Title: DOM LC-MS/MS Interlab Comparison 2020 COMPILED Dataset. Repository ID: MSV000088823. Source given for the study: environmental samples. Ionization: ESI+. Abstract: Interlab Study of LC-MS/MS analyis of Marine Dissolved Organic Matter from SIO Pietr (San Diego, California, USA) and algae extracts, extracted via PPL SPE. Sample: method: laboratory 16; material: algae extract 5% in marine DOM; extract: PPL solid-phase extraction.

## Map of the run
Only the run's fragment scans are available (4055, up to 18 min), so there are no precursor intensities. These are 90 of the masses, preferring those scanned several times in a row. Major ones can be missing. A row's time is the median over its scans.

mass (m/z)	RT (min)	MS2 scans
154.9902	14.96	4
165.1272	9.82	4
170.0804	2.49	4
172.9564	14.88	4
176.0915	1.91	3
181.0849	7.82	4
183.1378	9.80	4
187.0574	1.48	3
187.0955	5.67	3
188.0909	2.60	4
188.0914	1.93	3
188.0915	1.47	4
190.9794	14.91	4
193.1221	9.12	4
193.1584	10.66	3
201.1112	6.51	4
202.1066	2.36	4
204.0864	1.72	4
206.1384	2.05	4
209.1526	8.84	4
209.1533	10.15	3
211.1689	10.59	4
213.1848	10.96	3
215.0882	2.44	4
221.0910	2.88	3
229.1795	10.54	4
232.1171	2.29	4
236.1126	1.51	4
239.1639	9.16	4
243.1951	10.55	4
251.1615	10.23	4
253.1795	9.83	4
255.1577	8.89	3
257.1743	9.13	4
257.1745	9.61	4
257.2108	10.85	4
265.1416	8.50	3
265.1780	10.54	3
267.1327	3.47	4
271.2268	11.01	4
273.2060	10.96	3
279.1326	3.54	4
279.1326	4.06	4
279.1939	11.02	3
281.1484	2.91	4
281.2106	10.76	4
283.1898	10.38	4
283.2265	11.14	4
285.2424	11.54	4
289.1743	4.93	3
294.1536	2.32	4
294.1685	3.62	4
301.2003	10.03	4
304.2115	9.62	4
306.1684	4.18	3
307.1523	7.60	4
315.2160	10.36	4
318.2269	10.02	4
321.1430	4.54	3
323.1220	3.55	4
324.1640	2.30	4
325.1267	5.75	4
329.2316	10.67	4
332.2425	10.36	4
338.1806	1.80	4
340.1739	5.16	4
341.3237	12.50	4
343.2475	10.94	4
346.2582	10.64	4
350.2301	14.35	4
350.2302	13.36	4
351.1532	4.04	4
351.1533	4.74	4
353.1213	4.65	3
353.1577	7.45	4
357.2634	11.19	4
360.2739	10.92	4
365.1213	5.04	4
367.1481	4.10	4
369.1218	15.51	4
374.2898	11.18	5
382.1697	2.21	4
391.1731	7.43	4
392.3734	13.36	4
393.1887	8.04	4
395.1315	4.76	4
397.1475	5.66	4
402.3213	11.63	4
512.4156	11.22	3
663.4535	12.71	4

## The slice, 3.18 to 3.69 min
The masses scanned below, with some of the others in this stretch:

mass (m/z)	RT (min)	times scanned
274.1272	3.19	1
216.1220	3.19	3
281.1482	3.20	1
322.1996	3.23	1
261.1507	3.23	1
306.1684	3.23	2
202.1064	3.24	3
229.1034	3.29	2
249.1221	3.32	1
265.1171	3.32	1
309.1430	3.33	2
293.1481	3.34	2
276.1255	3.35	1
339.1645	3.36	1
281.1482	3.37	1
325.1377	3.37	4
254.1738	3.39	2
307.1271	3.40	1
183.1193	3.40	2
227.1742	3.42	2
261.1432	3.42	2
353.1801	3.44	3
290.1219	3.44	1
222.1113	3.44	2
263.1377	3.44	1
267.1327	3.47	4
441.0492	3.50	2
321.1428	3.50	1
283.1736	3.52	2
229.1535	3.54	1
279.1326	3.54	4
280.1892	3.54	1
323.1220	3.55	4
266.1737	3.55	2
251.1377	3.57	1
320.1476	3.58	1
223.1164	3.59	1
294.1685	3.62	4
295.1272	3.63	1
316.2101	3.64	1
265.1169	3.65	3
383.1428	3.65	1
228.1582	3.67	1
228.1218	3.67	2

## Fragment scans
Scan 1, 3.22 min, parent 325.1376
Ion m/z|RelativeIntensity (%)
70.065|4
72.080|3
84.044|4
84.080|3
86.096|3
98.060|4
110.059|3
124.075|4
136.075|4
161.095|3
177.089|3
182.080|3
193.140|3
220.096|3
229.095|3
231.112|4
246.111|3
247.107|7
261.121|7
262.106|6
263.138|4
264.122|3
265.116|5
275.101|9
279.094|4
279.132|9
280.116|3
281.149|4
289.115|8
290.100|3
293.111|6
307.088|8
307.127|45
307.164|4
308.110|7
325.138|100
C15H21N2O6+; most likely C15H20N2O6 as [M+H]+. No structure assigned.
Peak assignments: 70.065: C4H8N+; 72.080: C4H10N+; 84.044: C4H6NO+; 84.080: C5H10N+; 86.096: C5H12N+; 98.060: C5H8NO+; 110.059: C6H8NO+; 124.075: C7H10NO+; 136.075: C8H10NO+; 161.095: C11H13O+; 177.089: C11H13O2+; 182.080: C9H12NO3+; 220.096: C12H14NO3+; 231.112: C13H15N2O2+ loss of C2H6O4; 246.111: C14H16NO3+ loss of CH5NO3; 247.107: C13H15N2O3+ loss of C2H6O3; 261.121: C14H17N2O3+ loss of CH2O2 + H2O; 262.106: C14H16NO4+ loss of CH5NO2; 263.138: C14H19N2O3+ loss of CH2O3; 264.122: C14H18NO4+ loss of CH3NO2; 275.101: C14H15N2O4+; 279.132: C14H19N2O4+ loss of CH2O2; 280.116: C14H18NO5+ loss of CH3NO; 281.149: C14H21N2O4+ loss of CO2; 290.100: C15H16NO5+ loss of H2O + NH3; 293.111: C14H17N2O5+ loss of CH4O; 307.127: C15H19N2O5+ loss of H2O; 308.110: C15H18NO6+ loss of NH3; 325.138: precursor

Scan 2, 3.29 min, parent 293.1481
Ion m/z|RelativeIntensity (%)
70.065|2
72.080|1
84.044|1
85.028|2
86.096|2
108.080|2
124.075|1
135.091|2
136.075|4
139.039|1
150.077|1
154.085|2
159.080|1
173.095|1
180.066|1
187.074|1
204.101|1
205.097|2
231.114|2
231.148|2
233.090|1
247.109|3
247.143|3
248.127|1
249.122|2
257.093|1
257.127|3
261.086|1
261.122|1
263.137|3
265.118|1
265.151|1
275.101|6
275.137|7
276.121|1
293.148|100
Ion formula C15H21N2O4+; adduct and structure open. Class: Carboxylic acids and derivatives. A better scan would help confirm this.
Peak assignments: 70.065: C4H8N+; 72.080: C4H10N+; 84.044: C4H6NO+; 85.028: C4H5O2+; 86.096: C5H12N+; 108.080: C7H10N+; 124.075: C7H10NO+; 135.091: C8H11N2+; 136.075: C8H10NO+; 139.039: C7H7O3+; 150.077: C5H12NO4+; 154.085: C8H12NO2+; 159.080: C11H11O+; 173.095: C12H13O+; 204.101: C12H14NO2+ loss of C3H7NO2; 205.097: C11H13N2O2+ loss of C4H8O2; 231.148: C14H19N2O+ loss of CH2O3; 247.143: C14H19N2O2+ loss of CH2O2; 248.127: C14H18NO3+ loss of CH3NO; 249.122: C13H17N2O3+ loss of C2H4O; 257.127: C15H17N2O2+ loss of 2 H2O; 261.122: C14H17N2O3+ loss of CH4O; 263.137: C14H19N2O3+ loss of CH2O; 265.118: C13H17N2O4+ loss of C2H4; 275.137: C15H19N2O3+ loss of H2O; 276.121: C15H18NO4+ loss of NH3; 293.148: precursor

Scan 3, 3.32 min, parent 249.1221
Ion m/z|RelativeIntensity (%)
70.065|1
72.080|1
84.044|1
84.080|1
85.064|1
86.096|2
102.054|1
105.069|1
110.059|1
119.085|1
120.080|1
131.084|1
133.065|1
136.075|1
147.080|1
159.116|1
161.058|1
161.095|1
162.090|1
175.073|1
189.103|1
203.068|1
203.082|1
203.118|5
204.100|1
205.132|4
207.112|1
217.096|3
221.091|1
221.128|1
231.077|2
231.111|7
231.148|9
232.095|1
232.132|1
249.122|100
Ion formula C13H17N2O3+; adduct and structure open.
Peak assignments: 70.065: C4H8N+; 72.080: C4H10N+; 84.044: C4H6NO+; 84.080: C5H10N+; 85.064: C5H9O+; 86.096: C5H12N+; 102.054: C4H8NO2+; 105.069: C8H9+; 110.059: C6H8NO+; 119.085: C9H11+; 120.080: C8H10N+; 131.084: C10H11+; 133.065: C9H9O+; 136.075: C8H10NO+; 147.080: C10H11O+; 159.116: C12H15+ loss of CH2N2O3; 161.058: C10H9O2+ loss of C3H8N2O; 161.095: C11H13O+ loss of C2H4N2O2; 203.068: C12H11O3+ loss of CH6N2; 203.082: C11H11N2O2+ loss of C2H6O; 203.118: C12H15N2O+ loss of CH2O2; 205.132: C12H17N2O+ loss of CO2; 207.112: C11H15N2O2+ loss of C2H2O; 217.096: C12H13N2O2+ loss of CH4O; 221.091: C11H13N2O3+ loss of C2H4; 221.128: C12H17N2O2+ loss of CO; 231.111: C13H15N2O2+ loss of H2O; 232.095: C13H14NO3+ loss of NH3; 249.122: precursor

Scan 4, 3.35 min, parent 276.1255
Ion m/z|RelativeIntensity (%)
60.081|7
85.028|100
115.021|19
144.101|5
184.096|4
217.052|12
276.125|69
Ion formula probably C12H22NO4S+.
Peak assignments: 60.081: C3H10N+; 85.028: C4H5O2+; 115.021: C5H7OS+; 144.101: C7H14NO2+; 184.096: C9H14NO3+ loss of C3H8OS; 217.052: C9H13O4S+ loss of C3H9N; 276.125: precursor

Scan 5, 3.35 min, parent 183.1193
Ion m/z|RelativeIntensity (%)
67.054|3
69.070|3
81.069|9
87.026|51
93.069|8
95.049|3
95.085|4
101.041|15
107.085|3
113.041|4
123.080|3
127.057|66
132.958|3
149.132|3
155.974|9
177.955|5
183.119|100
Ion formula probably C11H19S+. A better scan would help confirm this.
Peak assignments: 67.054: C5H7+; 69.070: C5H9+; 81.069: C6H9+; 87.026: C4H7S+ loss of C7H12; 93.069: C7H9+ loss of C4H10S; 95.085: C7H11+ loss of C4H8S; 101.041: C5H9S+ loss of C6H10; 107.085: C8H11+ loss of C3H8S; 113.041: C6H9S+ loss of C5H10; 127.057: C7H11S+ loss of C4H8; 149.132: C11H17+ loss of H2S; 183.119: precursor

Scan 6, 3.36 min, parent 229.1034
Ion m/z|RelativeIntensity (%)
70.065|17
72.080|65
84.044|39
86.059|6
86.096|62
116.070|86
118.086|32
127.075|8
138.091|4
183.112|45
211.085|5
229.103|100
Formula: undetermined. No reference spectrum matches.

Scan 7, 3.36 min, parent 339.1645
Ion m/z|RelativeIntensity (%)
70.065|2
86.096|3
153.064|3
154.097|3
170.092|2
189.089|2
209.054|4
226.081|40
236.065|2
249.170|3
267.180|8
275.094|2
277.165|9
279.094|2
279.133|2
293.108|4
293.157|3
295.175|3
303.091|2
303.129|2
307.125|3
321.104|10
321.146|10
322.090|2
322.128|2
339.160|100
Small ions: 154.097 C7H12N3O+, 86.096 C5H12N+. Formula: undetermined. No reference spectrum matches.

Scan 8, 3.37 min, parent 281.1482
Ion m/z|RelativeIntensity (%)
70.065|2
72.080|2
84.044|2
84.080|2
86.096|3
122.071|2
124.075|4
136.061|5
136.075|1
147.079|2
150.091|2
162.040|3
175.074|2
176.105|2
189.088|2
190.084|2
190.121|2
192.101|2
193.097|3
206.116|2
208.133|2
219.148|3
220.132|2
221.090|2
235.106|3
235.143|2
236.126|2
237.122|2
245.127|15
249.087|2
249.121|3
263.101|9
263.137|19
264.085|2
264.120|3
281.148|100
Ion formula probably C14H21N2O4+.
Peak assignments: 70.065: C4H8N+; 72.080: C4H10N+; 84.044: C4H6NO+; 84.080: C5H10N+; 86.096: C5H12N+; 124.075: C7H10NO+; 136.061: C4H10NO4+; 136.075: C8H10NO+; 147.079: C10H11O+; 150.091: C9H12NO+; 175.074: C11H11O2+; 176.105: C11H14NO+; 190.121: C12H16NO+ loss of C2H5NO3; 192.101: C11H14NO2+ loss of C3H7NO2; 193.097: C10H13N2O2+ loss of C4H8O2; 206.116: C12H16NO2+ loss of C2H5NO2; 208.133: C12H18NO2+ loss of C2H3NO2; 219.148: C13H19N2O+ loss of CH2O3; 220.132: C13H18NO2+ loss of CH3NO2; 221.090: C11H13N2O3+ loss of C3H8O; 235.106: C12H15N2O3+ loss of C2H6O; 235.143: C13H19N2O2+ loss of CH2O2; 236.126: C13H18NO3+ loss of CH3NO; 237.122: C12H17N2O3+ loss of C2H4O; 245.127: C14H17N2O2+ loss of 2 H2O; 249.121: C13H17N2O3+ loss of CH4O; 263.137: C14H19N2O3+ loss of H2O; 281.148: precursor

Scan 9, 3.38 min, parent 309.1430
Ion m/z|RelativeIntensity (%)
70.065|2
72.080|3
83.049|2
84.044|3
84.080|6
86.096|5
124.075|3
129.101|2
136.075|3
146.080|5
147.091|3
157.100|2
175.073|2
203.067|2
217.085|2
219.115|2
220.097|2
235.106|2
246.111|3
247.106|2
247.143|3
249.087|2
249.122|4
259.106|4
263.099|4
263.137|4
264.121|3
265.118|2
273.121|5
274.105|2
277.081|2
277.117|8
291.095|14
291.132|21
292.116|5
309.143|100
Ion formula C15H21N2O5+; adduct and structure open.
Peak assignments: 70.065: C4H8N+; 72.080: C4H10N+; 83.049: C5H7O+; 84.044: C4H6NO+; 84.080: C5H10N+; 86.096: C5H12N+; 124.075: C7H10NO+; 129.101: C6H13N2O+; 136.075: C8H10NO+; 146.080: C6H12NO3+; 147.091: C9H11N2+; 157.100: C12H13+; 203.067: C7H11N2O5+; 217.085: C13H13O3+ loss of C2H8N2O2; 220.097: C12H14NO3+ loss of C3H7NO2; 235.106: C12H15N2O3+ loss of C3H6O2; 246.111: C14H16NO3+ loss of CH5NO2; 247.106: C13H15N2O3+ loss of C2H6O2; 247.143: C14H19N2O2+ loss of CH2O3; 249.087: C12H13N2O4+ loss of C3H8O; 249.122: C13H17N2O3+ loss of C2H4O2; 259.106: C14H15N2O3+; 263.137: C14H19N2O3+ loss of CH2O2; 264.121: C14H18NO4+ loss of CH3NO; 265.118: C13H17N2O4+ loss of C2H4O; 273.121: C15H17N2O3+ loss of 2 H2O; 274.105: C15H16NO4+ loss of H2O + NH3; 277.117: C14H17N2O4+ loss of CH4O; 291.132: C15H19N2O4+ loss of H2O; 292.116: C15H18NO5+ loss of NH3; 309.143: precursor

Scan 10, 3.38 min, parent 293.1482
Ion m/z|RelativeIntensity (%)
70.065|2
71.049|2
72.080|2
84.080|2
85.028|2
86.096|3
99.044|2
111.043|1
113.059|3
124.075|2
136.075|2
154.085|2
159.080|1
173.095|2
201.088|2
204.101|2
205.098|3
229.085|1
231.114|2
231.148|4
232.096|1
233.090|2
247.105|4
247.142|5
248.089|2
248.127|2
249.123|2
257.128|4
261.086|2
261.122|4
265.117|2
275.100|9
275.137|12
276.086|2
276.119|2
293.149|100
Ion formula C15H21N2O4+; adduct and structure open.
Peak assignments: 70.065: C4H8N+; 71.049: C4H7O+; 72.080: C4H10N+; 84.080: C5H10N+; 85.028: C4H5O2+; 86.096: C5H12N+; 99.044: C5H7O2+; 111.043: C6H7O2+; 113.059: C6H9O2+; 124.075: C7H10NO+; 136.075: C8H10NO+; 154.085: C8H12NO2+; 159.080: C11H11O+; 173.095: C12H13O+; 204.101: C12H14NO2+ loss of C3H7NO2; 229.085: C14H13O3+; 231.114: C13H15N2O2+ loss of C2H6O2; 231.148: C14H19N2O+ loss of CH2O3; 232.096: C13H14NO3+ loss of C2H7NO; 233.090: C12H13N2O3+ loss of C3H8O; 247.105: C13H15N2O3+ loss of C2H6O; 247.142: C14H19N2O2+ loss of CH2O2; 248.127: C14H18NO3+ loss of CH3NO; 249.123: C13H17N2O3+ loss of C2H4O; 257.128: C15H17N2O2+ loss of 2 H2O; 261.122: C14H17N2O3+ loss of CH4O; 265.117: C13H17N2O4+ loss of C2H4; 275.137: C15H19N2O3+ loss of H2O; 293.149: precursor

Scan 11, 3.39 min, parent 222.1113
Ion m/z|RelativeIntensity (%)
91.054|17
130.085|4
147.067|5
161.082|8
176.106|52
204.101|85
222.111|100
Ion formula C12H16NO3+; adduct and structure open.
Peak assignments: 91.054: C7H7+; 130.085: C6H12NO2+ loss of C6H4O; 176.106: C11H14NO+ loss of CH2O2; 204.101: C12H14NO2+ loss of H2O; 222.111: precursor

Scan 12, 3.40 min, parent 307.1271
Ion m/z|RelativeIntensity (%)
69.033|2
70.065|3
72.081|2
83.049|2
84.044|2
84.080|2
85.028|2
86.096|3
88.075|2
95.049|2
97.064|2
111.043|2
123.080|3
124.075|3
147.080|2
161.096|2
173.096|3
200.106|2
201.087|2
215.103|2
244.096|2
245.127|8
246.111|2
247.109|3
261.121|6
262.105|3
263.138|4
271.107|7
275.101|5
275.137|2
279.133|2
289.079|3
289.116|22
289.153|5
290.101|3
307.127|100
Ion formula C15H19N2O5+; adduct and structure open.
Peak assignments: 69.033: C4H5O+; 70.065: C4H8N+; 72.081: C4H10N+; 83.049: C5H7O+; 84.044: C4H6NO+; 84.080: C5H10N+; 85.028: C4H5O2+; 86.096: C5H12N+; 88.075: C4H10NO+; 95.049: C6H7O+; 97.064: C6H9O+; 111.043: C6H7O2+; 123.080: C8H11O+; 124.075: C7H10NO+; 147.080: C10H11O+; 161.096: C11H13O+; 173.096: C12H13O+; 200.106: C13H14NO+; 201.087: C8H13N2O4+; 215.103: C9H15N2O4+ loss of C6H4O; 244.096: C14H14NO3+ loss of CH5NO2; 245.127: C14H17N2O2+ loss of CH2O3; 246.111: C14H16NO3+ loss of CH3NO2; 247.109: C13H15N2O3+ loss of C2H4O2; 261.121: C14H17N2O3+ loss of CH2O2; 262.105: C14H16NO4+ loss of CH3NO; 263.138: C14H19N2O3+ loss of CO2; 271.107: C15H15N2O3+ loss of 2 H2O; 275.101: C14H15N2O4+ loss of CH4O; 279.133: C14H19N2O4+ loss of CO; 289.116: C15H17N2O4+ loss of H2O; 290.101: C15H16NO5+ loss of NH3; 307.127: precursor

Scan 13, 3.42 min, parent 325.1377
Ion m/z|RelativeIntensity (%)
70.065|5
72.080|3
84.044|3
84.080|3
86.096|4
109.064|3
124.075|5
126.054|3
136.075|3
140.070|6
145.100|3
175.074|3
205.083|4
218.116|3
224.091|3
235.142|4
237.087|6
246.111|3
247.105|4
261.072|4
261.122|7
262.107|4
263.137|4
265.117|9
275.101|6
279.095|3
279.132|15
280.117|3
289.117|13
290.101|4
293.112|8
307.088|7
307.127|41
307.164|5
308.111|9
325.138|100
Ion formula C15H21N2O6+; adduct and structure open.
Peak assignments: 70.065: C4H8N+; 72.080: C4H10N+; 84.044: C4H6NO+; 84.080: C5H10N+; 86.096: C5H12N+; 109.064: C7H9O+; 124.075: C7H10NO+; 126.054: C6H8NO2+; 136.075: C8H10NO+; 140.070: C7H10NO2+; 145.100: C11H13+; 175.074: C11H11O2+; 218.116: C13H16NO2+; 224.091: C11H14NO4+; 235.142: C13H19N2O2+ loss of C2H2O4; 237.087: C11H13N2O4+ loss of C4H8O2; 246.111: C14H16NO3+ loss of CH5NO3; 261.122: C14H17N2O3+ loss of CH2O2 + H2O; 262.107: C14H16NO4+ loss of CH5NO2; 263.137: C14H19N2O3+ loss of CH2O3; 265.117: C13H17N2O4+ loss of C2H4O2; 275.101: C14H15N2O4+; 279.132: C14H19N2O4+ loss of CH2O2; 280.117: C14H18NO5+ loss of CH3NO; 289.117: C15H17N2O4+ loss of 2 H2O; 290.101: C15H16NO5+ loss of H2O + NH3; 293.112: C14H17N2O5+ loss of CH4O; 307.127: C15H19N2O5+ loss of H2O; 308.111: C15H18NO6+ loss of NH3; 325.138: precursor

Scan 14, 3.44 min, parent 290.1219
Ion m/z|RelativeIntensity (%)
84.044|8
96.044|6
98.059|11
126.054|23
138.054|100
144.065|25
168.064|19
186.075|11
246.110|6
Losses from the precursor: C6H10O4 to 144.065. Tentative formulas, best first: C12H20NO7+ 0.76. Under C12H20NO7+: peaks explained: 186.075 C8H12NO4+, 168.064 C8H10NO3+. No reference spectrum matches.

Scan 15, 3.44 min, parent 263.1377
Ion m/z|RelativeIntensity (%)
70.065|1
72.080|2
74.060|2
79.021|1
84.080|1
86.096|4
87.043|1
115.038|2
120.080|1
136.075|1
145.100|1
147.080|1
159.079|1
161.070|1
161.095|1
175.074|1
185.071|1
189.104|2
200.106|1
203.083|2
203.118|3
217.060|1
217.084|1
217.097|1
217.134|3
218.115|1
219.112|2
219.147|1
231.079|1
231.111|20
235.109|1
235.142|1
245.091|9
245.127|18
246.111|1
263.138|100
Ion formula C14H19N2O3+; adduct and structure open.
Peak assignments: 70.065: C4H8N+; 72.080: C4H10N+; 74.060: C3H8NO+; 84.080: C5H10N+; 86.096: C5H12N+; 87.043: C4H7O2+; 115.038: C5H7O3+; 120.080: C8H10N+; 136.075: C8H10NO+; 145.100: C11H13+; 147.080: C10H11O+; 159.079: C11H11O+; 161.070: C9H9N2O+; 161.095: C11H13O+; 175.074: C11H11O2+ loss of C3H8N2O; 185.071: C11H9N2O+; 200.106: C13H14NO+ loss of CH5NO2; 203.118: C12H15N2O+ loss of C2H4O2; 217.097: C12H13N2O2+ loss of C2H6O; 217.134: C13H17N2O+ loss of CH2O2; 219.112: C12H15N2O2+ loss of C2H4O; 219.147: C13H19N2O+ loss of CO2; 231.111: C13H15N2O2+ loss of CH4O; 235.142: C13H19N2O2+ loss of CO; 245.127: C14H17N2O2+ loss of H2O; 246.111: C14H16NO3+ loss of NH3; 263.138: precursor

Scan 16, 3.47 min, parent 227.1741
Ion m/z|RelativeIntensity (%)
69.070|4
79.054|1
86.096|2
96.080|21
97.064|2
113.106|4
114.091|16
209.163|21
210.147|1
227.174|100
Ion formula C12H23N2O2+; adduct and structure open.
Peak assignments: 69.070: C5H9+; 79.054: C6H7+; 86.096: C5H12N+; 96.080: C6H10N+; 97.064: C6H9O+; 113.106: C6H13N2+; 114.091: C6H12NO+; 209.163: C12H21N2O+ loss of H2O; 210.147: C12H20NO2+ loss of NH3; 227.174: precursor

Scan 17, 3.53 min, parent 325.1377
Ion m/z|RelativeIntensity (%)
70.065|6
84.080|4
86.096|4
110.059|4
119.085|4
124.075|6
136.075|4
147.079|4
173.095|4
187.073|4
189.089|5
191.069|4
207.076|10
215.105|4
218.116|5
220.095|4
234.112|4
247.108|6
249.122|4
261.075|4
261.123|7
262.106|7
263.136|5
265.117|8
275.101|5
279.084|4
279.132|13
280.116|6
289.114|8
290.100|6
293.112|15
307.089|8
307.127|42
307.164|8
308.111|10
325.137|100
Ion formula C15H21N2O6+; adduct and structure open.
Peak assignments: 70.065: C4H8N+; 84.080: C5H10N+; 86.096: C5H12N+; 110.059: C6H8NO+; 119.085: C9H11+; 124.075: C7H10NO+; 136.075: C8H10NO+; 147.079: C10H11O+; 173.095: C12H13O+; 191.069: C11H11O3+; 207.076: C10H11N2O3+; 215.105: C14H15O2+; 218.116: C13H16NO2+; 220.095: C12H14NO3+; 234.112: C13H16NO3+ loss of C2H5NO3; 247.108: C13H15N2O3+ loss of C2H6O3; 249.122: C13H17N2O3+ loss of C2H4O3; 261.075: C14H13O5+; 261.123: C14H17N2O3+ loss of CH2O2 + H2O; 262.106: C14H16NO4+ loss of CH5NO2; 265.117: C13H17N2O4+ loss of C2H4O2; 275.101: C14H15N2O4+; 279.084: C14H15O6+ loss of CH6N2; 279.132: C14H19N2O4+ loss of CH2O2; 280.116: C14H18NO5+ loss of CH3NO; 290.100: C15H16NO5+ loss of H2O + NH3; 293.112: C14H17N2O5+ loss of CH4O; 307.127: C15H19N2O5+ loss of H2O; 308.111: C15H18NO6+ loss of NH3; 325.137: precursor

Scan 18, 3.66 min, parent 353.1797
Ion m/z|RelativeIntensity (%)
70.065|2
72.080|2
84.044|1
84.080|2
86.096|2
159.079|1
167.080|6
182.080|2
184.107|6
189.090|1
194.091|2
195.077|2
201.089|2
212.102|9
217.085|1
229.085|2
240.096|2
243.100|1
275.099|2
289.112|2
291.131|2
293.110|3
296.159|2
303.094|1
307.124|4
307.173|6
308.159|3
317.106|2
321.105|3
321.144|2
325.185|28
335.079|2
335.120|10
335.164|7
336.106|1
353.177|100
Losses from the precursor: CO to 325.185, CH3NO to 308.159, CH2O2 to 307.173. Small ions: 86.096 C5H12N+, 84.080 C5H10N+, 84.044 C4H6NO+, 72.080 C4H10N+, 70.065 C4H8N+. Formula: undetermined. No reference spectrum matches.

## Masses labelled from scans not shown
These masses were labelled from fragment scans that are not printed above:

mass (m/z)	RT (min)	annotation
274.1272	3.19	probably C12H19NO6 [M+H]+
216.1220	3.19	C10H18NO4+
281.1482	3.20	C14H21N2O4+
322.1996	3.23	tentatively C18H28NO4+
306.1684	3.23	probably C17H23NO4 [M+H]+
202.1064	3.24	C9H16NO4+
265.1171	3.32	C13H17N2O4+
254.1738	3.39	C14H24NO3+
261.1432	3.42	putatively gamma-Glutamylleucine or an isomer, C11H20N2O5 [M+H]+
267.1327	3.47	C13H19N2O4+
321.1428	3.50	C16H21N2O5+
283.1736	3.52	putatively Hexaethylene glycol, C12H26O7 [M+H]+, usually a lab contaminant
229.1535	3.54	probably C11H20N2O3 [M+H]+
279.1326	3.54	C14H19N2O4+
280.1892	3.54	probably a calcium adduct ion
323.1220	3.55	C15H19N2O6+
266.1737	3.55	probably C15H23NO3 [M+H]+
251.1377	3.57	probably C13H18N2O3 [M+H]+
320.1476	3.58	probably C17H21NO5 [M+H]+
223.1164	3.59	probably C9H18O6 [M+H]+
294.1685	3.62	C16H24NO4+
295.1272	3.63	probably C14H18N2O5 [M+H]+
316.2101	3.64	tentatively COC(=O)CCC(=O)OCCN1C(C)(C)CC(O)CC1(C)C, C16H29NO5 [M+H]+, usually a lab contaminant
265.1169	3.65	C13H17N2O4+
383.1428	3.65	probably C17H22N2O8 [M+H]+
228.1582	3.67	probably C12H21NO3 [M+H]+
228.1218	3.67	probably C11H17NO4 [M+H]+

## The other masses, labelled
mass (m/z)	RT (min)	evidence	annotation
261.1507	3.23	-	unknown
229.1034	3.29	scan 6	unknown
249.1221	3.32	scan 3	C13H17N2O3+
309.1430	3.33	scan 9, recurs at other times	C15H21N2O5+ (perhaps background, or a peak's tail)
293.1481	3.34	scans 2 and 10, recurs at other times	probably C15H21N2O4+ (perhaps background, or a peak's tail)
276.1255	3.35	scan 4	tentatively C12H22NO4S+
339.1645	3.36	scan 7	unknown
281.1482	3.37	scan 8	tentatively C14H21N2O4+
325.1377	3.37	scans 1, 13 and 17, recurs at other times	probably C15H20N2O6 [M+H]+ (perhaps background, or a peak's tail)
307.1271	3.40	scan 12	C15H19N2O5+
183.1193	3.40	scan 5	tentatively C11H19S+
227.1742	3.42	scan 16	C12H23N2O2+
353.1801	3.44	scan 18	unknown
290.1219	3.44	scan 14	unknown
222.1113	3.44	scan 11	C12H16NO3+
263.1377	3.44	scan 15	C14H19N2O3+
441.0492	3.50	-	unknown